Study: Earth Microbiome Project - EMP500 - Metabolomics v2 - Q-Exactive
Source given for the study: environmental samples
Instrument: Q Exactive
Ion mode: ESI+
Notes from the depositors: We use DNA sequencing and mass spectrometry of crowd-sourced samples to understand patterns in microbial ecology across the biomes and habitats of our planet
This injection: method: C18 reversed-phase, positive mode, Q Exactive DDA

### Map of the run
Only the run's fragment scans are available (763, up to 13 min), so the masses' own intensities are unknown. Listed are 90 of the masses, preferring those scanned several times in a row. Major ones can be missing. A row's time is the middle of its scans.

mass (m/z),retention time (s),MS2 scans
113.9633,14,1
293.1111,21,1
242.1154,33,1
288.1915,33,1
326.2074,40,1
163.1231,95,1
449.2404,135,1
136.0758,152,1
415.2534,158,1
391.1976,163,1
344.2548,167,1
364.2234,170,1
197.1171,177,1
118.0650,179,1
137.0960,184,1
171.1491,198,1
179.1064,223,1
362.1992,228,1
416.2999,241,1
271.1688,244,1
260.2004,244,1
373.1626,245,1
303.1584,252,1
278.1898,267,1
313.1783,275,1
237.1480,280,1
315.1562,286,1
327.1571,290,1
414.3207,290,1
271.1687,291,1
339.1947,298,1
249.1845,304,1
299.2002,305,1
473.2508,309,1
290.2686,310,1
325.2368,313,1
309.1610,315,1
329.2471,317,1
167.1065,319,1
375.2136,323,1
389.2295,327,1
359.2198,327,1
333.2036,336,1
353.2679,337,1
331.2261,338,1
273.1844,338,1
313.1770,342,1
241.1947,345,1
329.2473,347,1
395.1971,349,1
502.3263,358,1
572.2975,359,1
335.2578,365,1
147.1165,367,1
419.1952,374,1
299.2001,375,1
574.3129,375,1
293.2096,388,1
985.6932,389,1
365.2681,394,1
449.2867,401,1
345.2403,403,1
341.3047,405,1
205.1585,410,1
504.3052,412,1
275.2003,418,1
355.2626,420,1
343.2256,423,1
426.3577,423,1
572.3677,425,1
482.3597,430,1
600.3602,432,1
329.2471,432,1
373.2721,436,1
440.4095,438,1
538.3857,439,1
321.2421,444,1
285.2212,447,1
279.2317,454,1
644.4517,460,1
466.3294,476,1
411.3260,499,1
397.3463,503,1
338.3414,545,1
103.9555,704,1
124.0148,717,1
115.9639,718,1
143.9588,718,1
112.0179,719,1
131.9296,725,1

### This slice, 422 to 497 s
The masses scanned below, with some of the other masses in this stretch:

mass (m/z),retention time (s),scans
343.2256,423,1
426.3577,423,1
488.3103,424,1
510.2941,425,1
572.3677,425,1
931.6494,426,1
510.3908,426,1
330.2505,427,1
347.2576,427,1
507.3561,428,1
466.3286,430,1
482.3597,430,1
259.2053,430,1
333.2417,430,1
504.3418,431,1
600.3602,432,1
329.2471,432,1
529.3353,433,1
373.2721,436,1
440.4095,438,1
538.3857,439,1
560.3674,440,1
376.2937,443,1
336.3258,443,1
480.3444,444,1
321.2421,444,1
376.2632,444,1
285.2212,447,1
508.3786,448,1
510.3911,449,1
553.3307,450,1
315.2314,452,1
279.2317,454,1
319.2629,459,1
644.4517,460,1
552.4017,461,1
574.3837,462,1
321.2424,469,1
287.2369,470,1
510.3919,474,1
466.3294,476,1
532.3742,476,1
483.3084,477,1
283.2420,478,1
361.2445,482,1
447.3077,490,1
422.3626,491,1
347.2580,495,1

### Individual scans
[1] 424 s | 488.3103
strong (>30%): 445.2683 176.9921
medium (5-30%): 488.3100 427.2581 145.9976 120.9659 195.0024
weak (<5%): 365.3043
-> Probably LPE O-18:1, C23H48NO6P, as [M+Na]+.
Fragment ions: 145.9976: C2H6NNaO3P+ | 176.9921: C3H7NaO5P+ | 195.0024: C3H9NaO6P+ | 427.2581: C21H41NaO5P+ (C2H7NO lost) | 445.2683: C21H43NaO6P+ (C2H5N lost) | 488.3100: precursor

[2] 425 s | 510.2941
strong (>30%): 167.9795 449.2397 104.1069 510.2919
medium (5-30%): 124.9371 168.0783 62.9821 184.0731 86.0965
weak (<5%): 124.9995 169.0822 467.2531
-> Comes out with scan 1, and the two masses fit one molecule, C23H48NO6P, as [M+Na]+ there and [M+2Na-H]+ here. Without that clue: Low-mass fragments fit 104.1069 C5H14NO+, 86.0965 C5H12N+. Commonly read as 104.1069 (choline), though other structures fit.

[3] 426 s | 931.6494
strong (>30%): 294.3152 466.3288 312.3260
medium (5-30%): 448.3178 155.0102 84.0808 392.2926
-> Appears at about the same time as scan 1, and together they fit one molecule, C23H48NO6P, as [M+Na]+ there and [2M+H]+ here. So this ion is probably C46H97N2O12P2+.
Fragment ions: 84.0808: C5H10N+ | 155.0102: C3H8O5P+ | 294.3152: C20H40N+ | 312.3260: C20H42NO+ | 392.2926: C20H43NO4P+ | 448.3178: C23H47NO5P+ | 466.3288: C23H49NO6P+

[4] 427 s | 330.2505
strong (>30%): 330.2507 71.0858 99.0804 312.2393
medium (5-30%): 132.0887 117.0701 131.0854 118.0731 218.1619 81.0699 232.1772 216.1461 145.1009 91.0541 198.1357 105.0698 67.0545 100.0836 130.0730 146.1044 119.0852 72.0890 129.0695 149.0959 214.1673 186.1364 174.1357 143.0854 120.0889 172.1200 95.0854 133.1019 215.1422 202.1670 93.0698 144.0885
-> The ion is C22H33O2+. What was isolated is the M+1 isotope of that ion.

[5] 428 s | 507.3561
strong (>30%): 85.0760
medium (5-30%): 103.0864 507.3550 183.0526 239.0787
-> Tentative composition C25H52N2O6P+. This ion alone may not settle the call.
Fragment ions: 85.0760: C4H9N2+ | 103.0864: C4H11N2O+ | 183.0526: C4H12N2O4P+ | 239.0787: C7H16N2O5P+ | 507.3550: precursor

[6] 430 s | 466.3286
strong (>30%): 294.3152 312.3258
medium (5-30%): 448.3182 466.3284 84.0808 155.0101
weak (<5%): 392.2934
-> The ion is C23H49NO6P+. Likely class: Glycerophospholipids.
Fragment ions: 84.0808: C5H10N+ | 155.0101: C3H8O5P+ | 294.3152: C20H40N+ (C3H9O6P lost) | 312.3258: C20H42NO+ (C3H7O5P lost) | 392.2934: C20H43NO4P+ (C3H6O2 lost) | 448.3182: C23H47NO5P+ (H2O lost) | 466.3284: precursor

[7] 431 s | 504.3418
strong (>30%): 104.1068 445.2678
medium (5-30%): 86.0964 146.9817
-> Tentatively the lipid LPC O-16:0 (C24H52NO6P, [M+Na]+).
Fragment ions: 86.0964: C5H12N+ | 104.1068: C5H14NO+ | 146.9817: C2H5NaO4P+ | 445.2678: C21H43NaO6P+ (C3H9N lost)

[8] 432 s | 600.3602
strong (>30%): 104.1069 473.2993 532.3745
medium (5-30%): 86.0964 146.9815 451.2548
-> Low-mass fragments fit 104.1069 C5H14NO+, 86.0964 C5H12N+. Commonly read as 104.1069 (choline), 86.0964 (leucine or isoleucine immonium), though other structures fit.

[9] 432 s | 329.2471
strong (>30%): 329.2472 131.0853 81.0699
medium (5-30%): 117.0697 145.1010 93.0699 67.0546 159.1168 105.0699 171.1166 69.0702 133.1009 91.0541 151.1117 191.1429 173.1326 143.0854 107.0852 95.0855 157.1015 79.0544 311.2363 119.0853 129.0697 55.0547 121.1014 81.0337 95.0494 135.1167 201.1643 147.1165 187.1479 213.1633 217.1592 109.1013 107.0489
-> Probably FA 22:5;O, C22H34O3, as [M+H-H2O]+.
Fragment ions: 55.0547: C4H7+ | 67.0546: C5H7+ | 69.0702: C5H9+ | 79.0544: C6H7+ | 81.0337: C5H5O+ | 81.0699: C6H9+ | 91.0541: C7H7+ | 93.0699: C7H9+ | 95.0494: C6H7O+ | 95.0855: C7H11+ | 105.0699: C8H9+ | 107.0489: C7H7O+ | 107.0852: C8H11+ | 109.1013: C8H13+ | 117.0697: C9H9+ | 119.0853: C9H11+ | 121.1014: C9H13+ | 129.0697: C10H9+ | 131.0853: C10H11+ (C12H22O2 lost) | 133.1009: C10H13+ (C12H20O2 lost) | 135.1167: C10H15+ (C12H18O2 lost) | 143.0854: C11H11+ (C11H22O2 lost) | 145.1010: C11H13+ (C11H20O2 lost) | 147.1165: C11H15+ (C11H18O2 lost) | 151.1117: C10H15O+ (C12H18O lost) | 157.1015: C12H13+ (C10H20O2 lost) | 159.1168: C12H15+ (C10H18O2 lost) | 171.1166: C13H15+ (C9H18O2 lost) | 173.1326: C13H17+ (C9H16O2 lost) | 187.1479: C14H19+ (C8H14O2 lost) | 191.1429: C13H19O+ (C9H14O lost) | 201.1643: C15H21+ (C7H12O2 lost) | 213.1633: C16H21+ (C6H12O2 lost) | 217.1592: C15H21O+ (C7H12O lost) | 311.2363: C22H31O+ (H2O lost) | 329.2472: precursor

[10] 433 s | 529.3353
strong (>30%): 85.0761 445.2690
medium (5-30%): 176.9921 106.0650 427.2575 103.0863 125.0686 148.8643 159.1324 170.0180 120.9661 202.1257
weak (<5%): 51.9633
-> Low-mass fragments fit 106.0650 C7H8N+, 103.0863 C4H11N2O+, 85.0761 C4H9N2+.

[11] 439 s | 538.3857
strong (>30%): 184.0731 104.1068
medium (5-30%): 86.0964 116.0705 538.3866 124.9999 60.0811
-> LPC 19:0, C27H56NO7P, [M+H]+; lysophosphatidylcholine by its class-specific fragments.
Fragment ions: 60.0811: C3H10N+ | 86.0964: C5H12N+ | 104.1068: C5H14NO+ | 116.0705: C5H10NO2+ | 124.9999: C2H6O4P+ | 184.0731: C5H15NO4P+ | 538.3866: precursor

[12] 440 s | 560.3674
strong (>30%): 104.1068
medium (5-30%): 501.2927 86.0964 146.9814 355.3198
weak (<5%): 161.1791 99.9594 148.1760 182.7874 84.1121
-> Elutes with scan 11, and together they fit one molecule, C27H56NO7P, as [M+H]+ there and [M+Na]+ here. Probably LPC 19:0, C27H56NO7P, as [M+Na]+.
Fragment ions: 86.0964: C5H12N+ | 104.1068: C5H14NO+ | 146.9814: C2H5NaO4P+ | 355.3198: C22H43O3+

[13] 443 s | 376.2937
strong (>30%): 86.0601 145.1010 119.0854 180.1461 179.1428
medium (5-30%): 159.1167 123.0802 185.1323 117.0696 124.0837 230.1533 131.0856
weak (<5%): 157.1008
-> Low-mass fragments fit 159.1167 C12H15+, 145.1010 C11H13+, 131.0856 C10H11+, 123.0802 C8H11O+, 119.0854 C9H11+, 117.0696 C9H9+, 86.0601 C4H8NO+.

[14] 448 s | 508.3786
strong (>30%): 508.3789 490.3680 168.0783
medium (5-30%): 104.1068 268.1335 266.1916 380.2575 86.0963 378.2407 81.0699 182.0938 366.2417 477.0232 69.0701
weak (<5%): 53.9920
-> Level 4: C33H49NO3 | [M+H]+.
Fragment ions: 69.0701: C5H9+ | 81.0699: C6H9+ | 86.0963: C5H12N+ | 104.1068: C5H14NO+ | 168.0783: C9H12O3+• | 268.1335: C17H18NO2+ | 366.2417: C24H32NO2+ (C9H18O lost) | 380.2575: C25H34NO2+ (C8H16O lost) | 490.3680: C33H48NO2+ (H2O lost) | 508.3789: precursor

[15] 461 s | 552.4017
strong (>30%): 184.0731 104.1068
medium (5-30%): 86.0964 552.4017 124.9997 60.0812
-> LPC 20:0, C28H58NO7P, [M+H]+; lysophosphatidylcholine by its class-specific fragments.
Fragment ions: 60.0812: C3H10N+ | 86.0964: C5H12N+ | 104.1068: C5H14NO+ | 124.9997: C2H6O4P+ | 184.0731: C5H15NO4P+ | 552.4017: precursor

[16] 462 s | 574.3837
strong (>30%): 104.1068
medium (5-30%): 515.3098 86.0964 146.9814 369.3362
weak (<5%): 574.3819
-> Elutes with scan 15, and the two masses fit one molecule, C28H58NO7P, as [M+H]+ there and [M+Na]+ here. So this ion is probably C28H58NNaO7P+.
Fragment ions: 86.0964: C5H12N+ | 104.1068: C5H14NO+ | 146.9814: C2H5NaO4P+ | 369.3362: C23H45O3+ | 515.3098: C25H49NaO7P+ (C3H9N lost) | 574.3819: precursor

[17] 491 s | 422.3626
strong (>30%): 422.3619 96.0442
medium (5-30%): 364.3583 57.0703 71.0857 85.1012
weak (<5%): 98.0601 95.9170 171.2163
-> The ion is C26H48NO3+.
Fragment ions: 57.0703: C4H9+ | 71.0857: C5H11+ | 85.1012: C6H13+ | 96.0442: C5H6NO+ | 98.0601: C5H8NO+ | 364.3583: C24H46NO+ (C2H2O2 lost) | 422.3619: precursor

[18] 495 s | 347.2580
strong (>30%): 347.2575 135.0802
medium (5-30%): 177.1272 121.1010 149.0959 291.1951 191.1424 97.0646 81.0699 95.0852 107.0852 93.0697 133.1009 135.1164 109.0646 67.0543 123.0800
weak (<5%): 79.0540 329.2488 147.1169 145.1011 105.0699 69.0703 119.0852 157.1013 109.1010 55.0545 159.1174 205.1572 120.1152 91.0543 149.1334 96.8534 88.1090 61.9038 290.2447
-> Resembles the [M+H]+ spectrum of FA 18:4 ethyl ester (m/z 305.2475); the precursor differs by +C2H2O. Ion C22H35O3+, neutral C22H34O3. Treat the relationship as a lead only.
Fragment ions: 55.0545: C4H7+ | 67.0543: C5H7+ | 69.0703: C5H9+ | 79.0540: C6H7+ | 81.0699: C6H9+ | 91.0543: C7H7+ | 93.0697: C7H9+ | 95.0852: C7H11+ | 97.0646: C6H9O+ | 105.0699: C8H9+ | 107.0852: C8H11+ | 109.0646: C7H9O+ | 109.1010: C8H13+ | 119.0852: C9H11+ | 121.1010: C9H13+ | 123.0800: C8H11O+ | 133.1009: C10H13+ | 135.0802: C9H11O+ | 135.1164: C10H15+ | 145.1011: C11H13+ | 147.1169: C11H15+ | 149.0959: C10H13O+ (C12H22O2 lost) | 157.1013: C12H13+ (C10H22O3 lost) | 159.1174: C12H15+ (C10H20O3 lost) | 177.1272: C12H17O+ (C10H18O2 lost) | 191.1424: C13H19O+ (C9H16O2 lost) | 347.2575: precursor

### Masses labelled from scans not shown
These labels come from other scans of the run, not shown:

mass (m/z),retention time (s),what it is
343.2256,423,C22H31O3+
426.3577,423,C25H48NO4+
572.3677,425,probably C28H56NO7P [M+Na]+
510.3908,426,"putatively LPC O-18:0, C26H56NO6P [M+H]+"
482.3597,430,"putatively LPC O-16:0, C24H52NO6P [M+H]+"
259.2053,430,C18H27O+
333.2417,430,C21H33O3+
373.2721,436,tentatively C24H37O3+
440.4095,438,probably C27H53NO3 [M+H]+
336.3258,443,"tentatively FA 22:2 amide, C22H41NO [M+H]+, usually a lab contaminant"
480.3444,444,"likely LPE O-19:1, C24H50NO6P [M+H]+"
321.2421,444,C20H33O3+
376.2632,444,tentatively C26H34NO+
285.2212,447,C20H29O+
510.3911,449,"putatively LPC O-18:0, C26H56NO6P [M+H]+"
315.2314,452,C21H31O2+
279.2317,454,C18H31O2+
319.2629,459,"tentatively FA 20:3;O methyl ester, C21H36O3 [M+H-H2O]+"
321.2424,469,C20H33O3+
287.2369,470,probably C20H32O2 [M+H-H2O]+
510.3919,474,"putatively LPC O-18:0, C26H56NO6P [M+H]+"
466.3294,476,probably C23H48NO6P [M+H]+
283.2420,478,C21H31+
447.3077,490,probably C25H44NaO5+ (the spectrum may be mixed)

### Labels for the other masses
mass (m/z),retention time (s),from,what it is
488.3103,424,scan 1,"likely LPE O-18:1, C23H48NO6P [M+Na]+"
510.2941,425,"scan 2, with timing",probably [M+2Na-H]+ of the molecule that gives 488.3103 (likely LPE O-18:1)
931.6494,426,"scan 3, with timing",probably [2M+H]+ of the molecule that gives 488.3103 (likely LPE O-18:1)
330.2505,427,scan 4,perhaps an isotope peak of C22H33O2+
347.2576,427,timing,probably [M+H]+ of the molecule that gives 329.2471 (likely FA 22:5;O)
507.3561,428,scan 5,tentatively C25H52N2O6P+
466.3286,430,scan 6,C23H49NO6P+
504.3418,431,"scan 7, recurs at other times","tentatively LPC O-16:0, C24H52NO6P [M+Na]+ (perhaps background, or a peak's tail)"
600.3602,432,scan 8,unknown
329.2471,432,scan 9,"likely FA 22:5;O, C22H34O3 [M+H-H2O]+"
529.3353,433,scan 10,unknown
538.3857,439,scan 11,"LPC 19:0, C27H56NO7P [M+H]+"
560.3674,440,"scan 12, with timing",probably [M+Na]+ of the molecule that gives 538.3857 (LPC 19:0)
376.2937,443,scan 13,unknown
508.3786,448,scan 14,probably C33H49NO3 [M+H]+
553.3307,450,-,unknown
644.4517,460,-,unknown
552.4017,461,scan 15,"LPC 20:0, C28H58NO7P [M+H]+"
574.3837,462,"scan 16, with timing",probably [M+Na]+ of the molecule that gives 552.4017 (LPC 20:0)
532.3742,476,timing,probably [M+Na]+ of the molecule that gives 510.3919 (putatively LPC O-18:0)
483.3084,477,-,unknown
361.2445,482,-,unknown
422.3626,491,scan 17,C26H48NO3+
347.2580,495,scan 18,probably C22H34O3 [M+H]+

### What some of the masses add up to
- At 424 s, 3 masses probably come from one molecule, likely LPE O-18:1 (C23H48NO6P): 488.3103 [M+Na]+, 510.2941 [M+2Na-H]+ and 931.6494 [2M+H]+.
- At 432 s, 2 masses probably come from one molecule, likely FA 22:5;O (C22H34O3): 329.2471 [M+H-H2O]+ and 347.2576 [M+H]+.
- At 439 s, 2 masses probably come from one molecule, LPC 19:0 (C27H56NO7P): 538.3857 [M+H]+ and 560.3674 [M+Na]+.
- At 461 s, 2 masses probably come from one molecule, LPC 20:0 (C28H58NO7P): 552.4017 [M+H]+ and 574.3837 [M+Na]+.
- At 474 s, 2 masses probably come from one molecule, putatively LPC O-18:0 (C26H56NO6P): 510.3919 [M+H]+ and 532.3742 [M+Na]+.